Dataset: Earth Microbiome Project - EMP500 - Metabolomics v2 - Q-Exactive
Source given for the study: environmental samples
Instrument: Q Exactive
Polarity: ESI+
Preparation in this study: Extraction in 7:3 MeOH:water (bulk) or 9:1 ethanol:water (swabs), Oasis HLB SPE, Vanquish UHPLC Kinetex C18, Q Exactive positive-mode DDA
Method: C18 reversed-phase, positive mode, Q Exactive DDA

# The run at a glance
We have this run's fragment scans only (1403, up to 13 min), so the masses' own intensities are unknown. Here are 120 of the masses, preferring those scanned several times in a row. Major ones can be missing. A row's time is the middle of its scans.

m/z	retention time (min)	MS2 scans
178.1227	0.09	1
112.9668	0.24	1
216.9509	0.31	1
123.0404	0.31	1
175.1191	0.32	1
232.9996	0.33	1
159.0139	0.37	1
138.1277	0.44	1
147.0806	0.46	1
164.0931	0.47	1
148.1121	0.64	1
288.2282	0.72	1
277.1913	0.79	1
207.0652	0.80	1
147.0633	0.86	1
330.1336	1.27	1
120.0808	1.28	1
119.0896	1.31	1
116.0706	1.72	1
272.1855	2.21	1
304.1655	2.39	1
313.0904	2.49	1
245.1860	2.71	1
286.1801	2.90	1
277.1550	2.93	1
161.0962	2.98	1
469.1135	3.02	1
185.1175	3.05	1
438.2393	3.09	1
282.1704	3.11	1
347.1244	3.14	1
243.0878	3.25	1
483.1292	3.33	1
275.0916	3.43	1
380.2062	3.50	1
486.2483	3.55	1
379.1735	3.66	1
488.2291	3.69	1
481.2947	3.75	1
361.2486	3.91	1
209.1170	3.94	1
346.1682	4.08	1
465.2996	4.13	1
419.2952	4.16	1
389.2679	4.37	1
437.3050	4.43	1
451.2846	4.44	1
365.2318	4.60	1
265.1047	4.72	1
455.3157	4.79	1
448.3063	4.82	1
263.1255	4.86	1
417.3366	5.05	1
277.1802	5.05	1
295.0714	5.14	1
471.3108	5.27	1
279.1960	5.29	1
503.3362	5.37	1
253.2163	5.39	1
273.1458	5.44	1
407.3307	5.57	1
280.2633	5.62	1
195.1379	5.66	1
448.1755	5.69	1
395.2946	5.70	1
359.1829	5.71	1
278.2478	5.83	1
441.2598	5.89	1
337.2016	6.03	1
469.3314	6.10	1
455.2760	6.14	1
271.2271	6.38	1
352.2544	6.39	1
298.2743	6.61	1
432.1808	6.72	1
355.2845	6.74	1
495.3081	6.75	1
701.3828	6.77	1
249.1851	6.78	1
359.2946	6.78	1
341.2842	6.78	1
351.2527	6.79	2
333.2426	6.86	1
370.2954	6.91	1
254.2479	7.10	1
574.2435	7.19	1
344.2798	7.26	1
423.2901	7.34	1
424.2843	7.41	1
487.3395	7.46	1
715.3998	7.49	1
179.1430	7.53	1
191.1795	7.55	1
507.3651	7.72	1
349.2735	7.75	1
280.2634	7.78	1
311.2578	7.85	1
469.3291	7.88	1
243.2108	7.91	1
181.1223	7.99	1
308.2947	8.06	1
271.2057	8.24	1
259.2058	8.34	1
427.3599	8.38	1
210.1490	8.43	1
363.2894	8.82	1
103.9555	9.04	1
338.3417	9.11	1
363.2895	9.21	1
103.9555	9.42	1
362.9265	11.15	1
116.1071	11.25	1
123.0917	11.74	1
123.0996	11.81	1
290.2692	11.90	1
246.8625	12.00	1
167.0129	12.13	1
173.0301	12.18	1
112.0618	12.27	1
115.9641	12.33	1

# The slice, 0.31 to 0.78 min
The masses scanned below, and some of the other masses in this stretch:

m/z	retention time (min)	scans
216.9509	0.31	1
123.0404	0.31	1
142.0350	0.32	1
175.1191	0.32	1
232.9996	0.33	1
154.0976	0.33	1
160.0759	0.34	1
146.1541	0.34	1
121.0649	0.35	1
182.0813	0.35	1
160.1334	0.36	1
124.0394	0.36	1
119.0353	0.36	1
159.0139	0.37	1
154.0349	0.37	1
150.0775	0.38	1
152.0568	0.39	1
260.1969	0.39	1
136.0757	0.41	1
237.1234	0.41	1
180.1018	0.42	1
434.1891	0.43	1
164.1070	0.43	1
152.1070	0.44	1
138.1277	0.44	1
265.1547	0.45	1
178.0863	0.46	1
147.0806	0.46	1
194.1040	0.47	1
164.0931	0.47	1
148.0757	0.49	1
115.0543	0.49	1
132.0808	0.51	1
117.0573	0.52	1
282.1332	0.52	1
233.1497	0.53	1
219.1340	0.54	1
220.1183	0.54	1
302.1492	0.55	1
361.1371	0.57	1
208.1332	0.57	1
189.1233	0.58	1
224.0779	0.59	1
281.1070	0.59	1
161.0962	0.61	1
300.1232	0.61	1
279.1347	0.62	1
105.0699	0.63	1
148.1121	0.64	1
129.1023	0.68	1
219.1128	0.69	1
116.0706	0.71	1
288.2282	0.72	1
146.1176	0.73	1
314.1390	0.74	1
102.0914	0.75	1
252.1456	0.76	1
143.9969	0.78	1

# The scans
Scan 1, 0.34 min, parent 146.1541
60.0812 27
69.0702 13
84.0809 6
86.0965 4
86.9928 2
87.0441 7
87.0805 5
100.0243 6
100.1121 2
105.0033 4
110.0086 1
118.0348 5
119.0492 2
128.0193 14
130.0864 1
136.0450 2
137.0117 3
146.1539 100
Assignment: Ion formula C8H20NO+; adduct and structure open. Estimated probability 0.96.
Fragment ions: 146.1539: C8H20NO+ precursor; 100.1121: C6H14N+ (loss of C2H6O); 87.0805: C5H11O+ (loss of C3H9N); 86.0965: C5H12N+ (loss of C3H8O); 84.0809: C5H10N+; 69.0702: C5H9+; 60.0812: C3H10N+ (loss of C5H10O)
Chance of each structure for C8H20NO [M]+: 2-hydroxypentyl(trimethyl)azanium, CCCC(O)C[N+](C)(C)C 0.39; 5-hydroxypentyl(trimethyl)azanium, C[N+](C)(C)CCCCCO 0.19; (3-hydroxy-2-methylbutyl)-trimethylazanium, CC(O)C(C)C[N+](C)(C)C 0.05; none of these 0.37

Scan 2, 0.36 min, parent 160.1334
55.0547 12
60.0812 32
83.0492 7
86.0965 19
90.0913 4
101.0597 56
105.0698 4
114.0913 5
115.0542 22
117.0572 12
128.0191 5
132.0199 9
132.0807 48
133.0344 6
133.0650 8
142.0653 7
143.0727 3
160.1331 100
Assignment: Ion formula C8H18NO2+; adduct and structure open. Estimated probability 1.00.
Fragment ions: 160.1331: C8H18NO2+ precursor; 114.0913: C6H12NO+ (loss of C2H6O); 101.0597: C5H9O2+ (loss of C3H9N); 90.0913: C4H12NO+ (loss of C4H6O); 86.0965: C5H12N+ (loss of C3H6O2); 83.0492: C5H7O+; 60.0812: C3H10N+; 55.0547: C4H7+

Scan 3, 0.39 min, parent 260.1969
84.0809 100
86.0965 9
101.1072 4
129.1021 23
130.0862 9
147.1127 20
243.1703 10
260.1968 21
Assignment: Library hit: H-Lys-Leu-OH; C12H25N3O3; [M+H]+; C(CN)CCC(N)C(=O)NC(CC(C)C)C(=O)O. Ambiguous: Lysyl-Isoleucine (CCC(C)C(NC(=O)C(N)CCCCN)C(=O)O) fits too. Class: Organic acids and derivatives > Carboxylic acids and derivatives.
Fragment ions: 260.1968: C12H26N3O3+ precursor; 243.1703: C12H23N2O3+ (loss of NH3); 130.0862: C6H12NO2+; 129.1021: C6H13N2O+; 101.1072: C5H13N2+; 86.0965: C5H12N+; 84.0809: C5H10N+

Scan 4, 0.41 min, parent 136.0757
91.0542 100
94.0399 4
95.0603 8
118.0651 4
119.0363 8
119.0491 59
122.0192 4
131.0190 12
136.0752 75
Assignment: Ion formula C8H10NO+; adduct and structure open. Estimated probability 1.00.
Fragment ions: 136.0752: C8H10NO+ precursor; 119.0491: C8H7O+ (loss of NH3); 118.0651: C8H8N+ (loss of H2O); 91.0542: C7H7+ (loss of CH3NO)

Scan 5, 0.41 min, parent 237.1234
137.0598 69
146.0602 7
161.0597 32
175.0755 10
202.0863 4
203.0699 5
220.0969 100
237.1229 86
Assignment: Ion formula C12H17N2O3+; adduct and structure open. Estimated probability 0.99.
Fragment ions: 237.1229: C12H17N2O3+ precursor; 220.0969: C12H14NO3+ (loss of NH3); 202.0863: C12H12NO2+ (loss of H2O + NH3); 175.0755: C11H11O2+ (loss of CH6N2O); 161.0597: C10H9O2+ (loss of C2H8N2O); 146.0602: C9H8NO+ (loss of C3H9NO2); 137.0598: C8H9O2+

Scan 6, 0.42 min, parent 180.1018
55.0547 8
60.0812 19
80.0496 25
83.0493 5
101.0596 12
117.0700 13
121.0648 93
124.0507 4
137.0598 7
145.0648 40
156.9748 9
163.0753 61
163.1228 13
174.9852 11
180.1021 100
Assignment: Ion formula C10H14NO2+; adduct and structure open. Estimated probability 0.99.
Fragment ions: 180.1021: C10H14NO2+ precursor; 163.0753: C10H11O2+ (loss of NH3); 145.0648: C10H9O+ (loss of H2O + NH3); 137.0598: C8H9O2+ (loss of C2H5N); 121.0648: C8H9O+ (loss of C2H5NO); 117.0700: C9H9+ (loss of CH5NO2); 101.0596: C5H9O2+ (loss of C5H5N); 83.0493: C5H7O+ (loss of C5H7NO); 80.0496: C5H6N+; 60.0812: C3H10N+; 55.0547: C4H7+

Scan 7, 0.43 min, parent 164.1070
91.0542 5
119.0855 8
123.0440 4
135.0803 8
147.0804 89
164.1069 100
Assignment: Ion formula C10H14NO+; adduct and structure open. Estimated probability 1.00. Likely class: Tetrahydroisoquinolines. May be an in-source fragment.
Fragment ions: 164.1069: C10H14NO+ precursor; 147.0804: C10H11O+ (loss of NH3); 135.0803: C9H11O+ (loss of CH3N); 119.0855: C9H11+ (loss of CH3NO); 91.0542: C7H7+ (loss of C3H7NO)

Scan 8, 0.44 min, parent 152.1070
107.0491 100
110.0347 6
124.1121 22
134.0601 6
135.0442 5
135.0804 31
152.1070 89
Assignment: Ion C9H14NO+, likely [M+H]+ of C9H13NO; structure open. Estimated probability 0.95.
Fragment ions: 152.1070: C9H14NO+ precursor; 135.0804: C9H11O+ (loss of NH3); 124.1121: C8H14N+ (loss of CO); 107.0491: C7H7O+ (loss of C2H7N)
Chance of each structure for C9H13NO [M+H]+: 4-(3-aminopropyl)phenol, NCCCc1ccc(O)cc1 0.21; 4-Hydroxyamphetamine, CC(N)Cc1ccc(O)cc1 0.07; Gepefrine, CC(N)Cc1cccc(O)c1 0.06; none of these 0.66

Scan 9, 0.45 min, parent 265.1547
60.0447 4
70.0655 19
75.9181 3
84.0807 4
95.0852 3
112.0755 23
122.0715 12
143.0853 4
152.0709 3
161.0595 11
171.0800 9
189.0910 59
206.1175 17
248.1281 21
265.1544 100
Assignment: Ion formula C14H21N2O3+; adduct and structure open. Estimated probability 0.97.
Fragment ions: 265.1544: C14H21N2O3+ precursor; 248.1281: C14H18NO3+ (loss of NH3); 206.1175: C12H16NO2+ (loss of C2H5NO); 189.0910: C12H13O2+ (loss of C2H8N2O); 171.0800: C12H11O+; 161.0595: C10H9O2+; 152.0709: C8H10NO2+; 143.0853: C11H11+; 112.0755: C6H10NO+; 95.0852: C7H11+; 84.0807: C5H10N+; 70.0655: C4H8N+; 60.0447: C2H6NO+
Chance of each structure: CC(=O)NCCCC1NCCc2cc(O)c(O)cc21 as [M+H]+ (in silico) 0.20; CC(=O)N1CCCC1c1ccc2c(c1)OCCO2 as [M+NH4]+ 0.04; none of these 0.76

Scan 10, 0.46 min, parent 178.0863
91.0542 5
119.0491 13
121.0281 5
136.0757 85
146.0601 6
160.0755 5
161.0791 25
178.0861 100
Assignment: Ion formula C10H12NO2+; adduct and structure open. Estimated probability 1.00.
Fragment ions: 178.0861: C10H12NO2+ precursor; 160.0755: C10H10NO+ (loss of H2O); 146.0601: C9H8NO+ (loss of CH4O); 136.0757: C8H10NO+ (loss of C2H2O); 121.0281: C7H5O2+ (loss of C3H7N); 119.0491: C8H7O+ (loss of C2H5NO); 91.0542: C7H7+ (loss of C3H5NO2)

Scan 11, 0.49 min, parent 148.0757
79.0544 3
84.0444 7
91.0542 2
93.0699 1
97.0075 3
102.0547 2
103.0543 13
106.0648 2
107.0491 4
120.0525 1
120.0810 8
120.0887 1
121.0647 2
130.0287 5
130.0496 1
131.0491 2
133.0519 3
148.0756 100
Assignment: Ion formula C9H10NO+; adduct and structure open. Estimated probability 1.00.
Fragment ions: 148.0756: C9H10NO+ precursor; 133.0519: C8H7NO+•; 131.0491: C9H7O+ (loss of NH3); 121.0647: C8H9O+ (loss of HCN); 120.0810: C8H10N+ (loss of CO); 107.0491: C7H7O+ (loss of C2H3N); 106.0648: C7H8N+ (loss of C2H2O); 103.0543: C8H7+ (loss of CH3NO); 93.0699: C7H9+ (loss of C2HNO); 91.0542: C7H7+ (loss of C2H3NO); 84.0444: C4H6NO+ (loss of C5H4); 79.0544: C6H7+ (loss of C3H3NO)

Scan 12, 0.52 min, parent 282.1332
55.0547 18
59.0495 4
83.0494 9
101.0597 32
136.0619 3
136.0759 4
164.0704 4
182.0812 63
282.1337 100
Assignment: Ion formula probably C14H20NO5+. Estimated probability 0.66.
Fragment ions: 282.1337: C14H20NO5+ precursor; 182.0812: C9H12NO3+; 164.0704: C9H10NO2+; 136.0759: C8H10NO+; 101.0597: C5H9O2+; 83.0494: C5H7O+; 59.0495: C3H7O+; 55.0547: C4H7+

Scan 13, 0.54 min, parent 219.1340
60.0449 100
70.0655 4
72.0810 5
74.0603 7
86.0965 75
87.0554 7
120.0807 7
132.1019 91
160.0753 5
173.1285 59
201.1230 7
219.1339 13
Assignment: Neutral formula C9H18N2O4 ([M+H]+); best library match Serylleucine, SMILES CC(C)CC(NC(=O)C(N)CO)C(=O)O. Ambiguous: Ser-Ile (CCC(C)C(NC(=O)C(N)CO)C(=O)O) fits too. Compound class: Organic acids and derivatives / Carboxylic acids and derivatives.
Fragment ions: 219.1339: C9H19N2O4+ precursor; 201.1230: C9H17N2O3+ (loss of H2O); 173.1285: C8H17N2O2+ (loss of CH2O2); 132.1019: C6H14NO2+ (loss of C3H5NO2); 87.0554: C3H7N2O+; 86.0965: C5H12N+; 74.0603: C3H8NO+; 72.0810: C4H10N+; 70.0655: C4H8N+; 60.0449: C2H6NO+

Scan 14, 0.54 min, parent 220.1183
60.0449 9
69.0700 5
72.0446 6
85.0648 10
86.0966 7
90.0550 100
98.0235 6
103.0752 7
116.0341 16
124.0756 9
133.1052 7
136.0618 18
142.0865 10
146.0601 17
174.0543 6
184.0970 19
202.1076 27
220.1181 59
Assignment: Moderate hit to pantothenic acid, CC(C)(CO)C(O)C(=O)NCCC(=O)O; C9H17NO5 as [M+H]+. The formula is firmer than the structure. Class: Organic oxygen compounds > Organooxygen compounds.
Fragment ions: 220.1181: C9H18NO5+ precursor; 202.1076: C9H16NO4+ (loss of H2O); 184.0970: C9H14NO3+ (loss of 2 H2O); 142.0865: C7H12NO2+ (loss of C2H6O3); 124.0756: C7H10NO+; 116.0341: C4H6NO3+; 103.0752: C5H11O2+; 98.0235: C4H4NO2+; 90.0550: C3H8NO2+; 86.0966: C5H12N+; 85.0648: C5H9O+; 72.0446: C3H6NO+; 69.0700: C5H9+

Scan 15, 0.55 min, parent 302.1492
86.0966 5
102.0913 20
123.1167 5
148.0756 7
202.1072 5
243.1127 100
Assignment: Ion formula probably C16H20N3O3+. Estimated probability 0.74.
Fragment ions: 243.1127: C14H15N2O2+ (loss of C2H5NO); 148.0756: C9H10NO+; 123.1167: C9H15+; 102.0913: C5H12NO+; 86.0966: C5H12N+

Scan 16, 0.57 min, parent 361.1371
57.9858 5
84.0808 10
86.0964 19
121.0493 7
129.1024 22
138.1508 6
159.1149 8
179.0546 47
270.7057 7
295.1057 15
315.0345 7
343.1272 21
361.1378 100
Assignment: Ion formula probably C16H22N2NaO6+. Estimated probability 0.82.
Fragment ions: 361.1378: C16H22N2NaO6+ precursor; 343.1272: C16H20N2NaO5+ (loss of H2O); 179.0546: C6H11O6+; 129.1024: C6H13N2O+; 121.0493: C4H9O4+; 86.0964: C5H12N+; 84.0808: C5H10N+

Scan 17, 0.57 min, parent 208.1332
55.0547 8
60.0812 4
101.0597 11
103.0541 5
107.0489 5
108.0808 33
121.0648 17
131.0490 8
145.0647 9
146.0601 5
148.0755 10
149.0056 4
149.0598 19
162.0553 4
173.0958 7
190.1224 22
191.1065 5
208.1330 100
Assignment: Ion formula C12H18NO2+; adduct and structure open. Estimated probability 0.95.
Fragment ions: 208.1330: C12H18NO2+ precursor; 191.1065: C12H15O2+ (loss of NH3); 190.1224: C12H16NO+ (loss of H2O); 173.0958: C12H13O+ (loss of H2O + NH3); 149.0598: C9H9O2+ (loss of C3H9N); 148.0755: C9H10NO+ (loss of C3H8O); 146.0601: C9H8NO+; 145.0647: C10H9O+; 131.0490: C9H7O+; 121.0648: C8H9O+ (loss of C4H9NO); 108.0808: C7H10N+; 107.0489: C7H7O+; 103.0541: C8H7+; 101.0597: C5H9O2+; 60.0812: C3H10N+; 55.0547: C4H7+

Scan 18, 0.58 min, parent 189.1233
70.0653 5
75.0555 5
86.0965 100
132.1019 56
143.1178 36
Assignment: Ion C8H17N2O3+, likely [M+H]+ of C8H16N2O3; structure open. Estimated probability 0.98. Likely class: Carboxylic acids and derivatives.
Fragment ions: 143.1178: C7H15N2O+ (loss of CH2O2); 132.1019: C6H14NO2+ (loss of C2H3NO); 86.0965: C5H12N+; 75.0555: C2H7N2O+; 70.0653: C4H8N+
Chance of each structure for C8H16N2O3 [M+H]+: Gly-Ile, CCC(C)C(NC(=O)CN)C(=O)O 0.16; Gly-Leu, CC(C)CC(NC(=O)CN)C(=O)O 0.12; none of these 0.72

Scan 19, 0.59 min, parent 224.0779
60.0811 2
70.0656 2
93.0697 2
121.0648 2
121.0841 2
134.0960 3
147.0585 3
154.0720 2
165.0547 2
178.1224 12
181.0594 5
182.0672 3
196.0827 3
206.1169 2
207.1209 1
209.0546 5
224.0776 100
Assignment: Ion formula C8H10N5O3+; adduct and structure open. A better scan would help confirm this.

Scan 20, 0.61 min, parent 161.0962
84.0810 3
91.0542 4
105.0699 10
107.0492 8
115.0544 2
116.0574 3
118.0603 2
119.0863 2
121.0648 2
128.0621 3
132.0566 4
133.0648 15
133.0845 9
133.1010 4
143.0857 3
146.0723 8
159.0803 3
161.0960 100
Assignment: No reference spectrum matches. Formula: undetermined. Mass differences fit H2O to 143.0857, C2H4 to 133.0648, C2H2O to 119.0863, C2H6O to 115.0544. Fragments with one fitting formula: 143.0857 C11H11+, 121.0648 C8H9O+, 115.0544 C9H7+, 107.0492 C7H7O+, 105.0699 C8H9+, 91.0542 C7H7+, 84.0810 C5H10N+. Commonly read as 91.0542 (benzyl or tropylium), 84.0810 (lysine or pipecolate immonium), though other structures fit.

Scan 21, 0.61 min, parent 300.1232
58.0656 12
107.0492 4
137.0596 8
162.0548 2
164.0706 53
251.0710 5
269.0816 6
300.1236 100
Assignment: Ion C17H18NO4+, likely [M+H]+ of C17H17NO4; structure open. Estimated probability 0.91.
Fragment ions: 300.1236: C17H18NO4+ precursor; 269.0816: C16H13O4+ (loss of CH5N); 251.0710: C16H11O3+; 164.0706: C9H10NO2+; 162.0548: C9H8NO2+; 137.0596: C8H9O2+; 107.0492: C7H7O+; 58.0656: C3H8N+
Chance of each structure for C17H17NO4 [M+H]+: 2,3,9,10-Tetrahydroxyberbine, Oc1cc2c(cc1O)C1Cc3ccc(O)c(O)c3CN1CC2 0.21; Oc1cc2c(cc1O)CN1CCc3cc(O)c(O)cc3C1C2 0.15; none of these 0.64

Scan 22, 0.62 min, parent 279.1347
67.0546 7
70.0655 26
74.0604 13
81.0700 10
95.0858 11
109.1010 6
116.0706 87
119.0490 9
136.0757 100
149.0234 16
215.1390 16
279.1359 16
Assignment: C14H18N2O4, [M+H]+: tyrosyl-proline or an isomer (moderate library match). c1cc(CC(N)C(=O)N2CCCC2C(=O)O)ccc1O. Class: Organic acids and derivatives / Carboxylic acids and derivatives.
Fragment ions: 279.1359: C14H19N2O4+ precursor; 149.0234: C8H5O3+; 136.0757: C8H10NO+; 119.0490: C8H7O+; 116.0706: C5H10NO2+; 70.0655: C4H8N+

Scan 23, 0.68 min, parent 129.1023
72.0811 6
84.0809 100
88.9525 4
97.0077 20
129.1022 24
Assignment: Ion formula C6H13N2O+; adduct and structure open. Estimated probability 0.99.
Fragment ions: 129.1022: C6H13N2O+ precursor; 84.0809: C5H10N+ (loss of CH3NO); 72.0811: C4H10N+ (loss of C2H3NO)

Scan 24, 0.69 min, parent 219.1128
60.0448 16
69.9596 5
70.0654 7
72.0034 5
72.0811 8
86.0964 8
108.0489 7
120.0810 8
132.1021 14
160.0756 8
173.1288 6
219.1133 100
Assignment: Ion C12H15N2O2+, likely [M+H]+ of C12H14N2O2; structure open. Estimated probability 0.89.
Fragment ions: 219.1133: C12H15N2O2+ precursor; 160.0756: C10H10NO+ (loss of C2H5NO); 120.0810: C8H10N+ (loss of C4H5NO2); 72.0811: C4H10N+; 70.0654: C4H8N+; 60.0448: C2H6NO+

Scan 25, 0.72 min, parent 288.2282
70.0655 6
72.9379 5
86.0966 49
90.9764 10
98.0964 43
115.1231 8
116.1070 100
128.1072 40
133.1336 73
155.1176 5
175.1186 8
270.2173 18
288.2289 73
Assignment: Ion C14H30N3O3+, likely [M+H]+ of C14H29N3O3; structure open. Estimated probability 0.94. Likely class: Carboxylic acids and derivatives.
Fragment ions: 288.2289: C14H30N3O3+ precursor; 270.2173: C14H28N3O2+ (loss of H2O); 155.1176: C8H15N2O+; 133.1336: C6H17N2O+; 128.1072: C7H14NO+; 116.1070: C6H14NO+; 115.1231: C6H15N2+; 98.0964: C6H12N+; 86.0966: C5H12N+; 70.0655: C4H8N+

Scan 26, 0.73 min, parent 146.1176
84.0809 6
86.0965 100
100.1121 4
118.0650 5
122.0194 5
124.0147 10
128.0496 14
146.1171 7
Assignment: Ion formula C7H16NO2+; adduct and structure open. Estimated probability 1.00. Likely class: Carboxylic acids and derivatives.
Fragment ions: 146.1171: C7H16NO2+ precursor; 100.1121: C6H14N+ (loss of CH2O2); 86.0965: C5H12N+ (loss of C2H4O2); 84.0809: C5H10N+ (loss of C2H6O2)

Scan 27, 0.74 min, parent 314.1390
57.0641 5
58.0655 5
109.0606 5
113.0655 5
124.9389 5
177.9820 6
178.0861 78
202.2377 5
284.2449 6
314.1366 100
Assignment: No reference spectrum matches. Candidate ion formulas, none certain: C18H20NO4+ 0.84. Top candidate: [M+H]+ of C18H19NO4. If C18H20NO4+: assigned ions: 178.0861 C10H12NO2+, 58.0655 C3H8N+.

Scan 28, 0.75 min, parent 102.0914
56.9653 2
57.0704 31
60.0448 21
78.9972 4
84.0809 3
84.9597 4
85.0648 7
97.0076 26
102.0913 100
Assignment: Ion formula C5H12NO+; adduct and structure open. Estimated probability 1.00.
Fragment ions: 102.0913: C5H12NO+ precursor; 85.0648: C5H9O+ (loss of NH3); 84.0809: C5H10N+ (loss of H2O); 60.0448: C2H6NO+ (loss of C3H6); 57.0704: C4H9+ (loss of CH3NO)

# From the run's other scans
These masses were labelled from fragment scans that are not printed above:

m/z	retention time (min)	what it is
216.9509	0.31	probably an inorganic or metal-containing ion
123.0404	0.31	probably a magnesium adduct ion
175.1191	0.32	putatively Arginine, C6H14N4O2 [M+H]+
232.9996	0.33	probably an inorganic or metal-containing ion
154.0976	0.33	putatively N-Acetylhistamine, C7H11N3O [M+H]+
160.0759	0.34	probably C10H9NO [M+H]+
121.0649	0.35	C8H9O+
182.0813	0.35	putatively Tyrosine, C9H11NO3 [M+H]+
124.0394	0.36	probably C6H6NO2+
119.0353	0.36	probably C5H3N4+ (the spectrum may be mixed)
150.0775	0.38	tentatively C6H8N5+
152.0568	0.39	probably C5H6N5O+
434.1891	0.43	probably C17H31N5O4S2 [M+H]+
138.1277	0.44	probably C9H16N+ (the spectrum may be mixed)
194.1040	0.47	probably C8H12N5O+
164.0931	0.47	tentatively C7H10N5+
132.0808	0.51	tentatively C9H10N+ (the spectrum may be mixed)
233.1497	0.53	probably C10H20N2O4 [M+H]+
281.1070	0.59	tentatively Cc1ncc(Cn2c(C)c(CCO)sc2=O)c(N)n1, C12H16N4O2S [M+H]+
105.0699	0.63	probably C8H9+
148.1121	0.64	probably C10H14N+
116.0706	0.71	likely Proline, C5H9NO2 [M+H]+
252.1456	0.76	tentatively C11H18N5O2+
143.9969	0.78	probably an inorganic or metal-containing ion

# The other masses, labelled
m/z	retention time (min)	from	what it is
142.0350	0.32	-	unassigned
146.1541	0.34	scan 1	C8H20NO+
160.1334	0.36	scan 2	C8H18NO2+
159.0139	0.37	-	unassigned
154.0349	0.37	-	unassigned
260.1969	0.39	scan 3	putatively H-Lys-Leu-OH or an isomer, C12H25N3O3 [M+H]+
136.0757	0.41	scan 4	C8H10NO+
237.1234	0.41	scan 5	C12H17N2O3+
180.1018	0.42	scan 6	C10H14NO2+
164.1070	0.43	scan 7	C10H14NO+
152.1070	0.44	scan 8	probably C9H13NO [M+H]+
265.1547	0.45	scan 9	C14H21N2O3+
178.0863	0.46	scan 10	C10H12NO2+
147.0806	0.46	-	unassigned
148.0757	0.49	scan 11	C9H10NO+
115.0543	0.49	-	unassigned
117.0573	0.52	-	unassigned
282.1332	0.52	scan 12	tentatively C14H20NO5+
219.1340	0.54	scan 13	putatively Serylleucine or an isomer, C9H18N2O4 [M+H]+
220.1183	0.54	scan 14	tentatively pantothenic acid or an isomer, C9H17NO5 [M+H]+
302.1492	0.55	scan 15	tentatively C16H20N3O3+
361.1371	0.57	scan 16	tentatively C16H22N2NaO6+
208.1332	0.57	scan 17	C12H18NO2+
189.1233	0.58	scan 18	probably C8H16N2O3 [M+H]+
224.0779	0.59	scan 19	probably C8H10N5O3+
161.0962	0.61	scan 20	unassigned
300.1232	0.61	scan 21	probably C17H17NO4 [M+H]+
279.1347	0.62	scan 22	tentatively tyrosyl-proline or an isomer, C14H18N2O4 [M+H]+
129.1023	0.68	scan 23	C6H13N2O+
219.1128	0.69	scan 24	probably C12H14N2O2 [M+H]+
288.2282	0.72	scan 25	probably C14H29N3O3 [M+H]+
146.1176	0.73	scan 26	C7H16NO2+
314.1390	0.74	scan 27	unassigned
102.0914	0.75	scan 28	C5H12NO+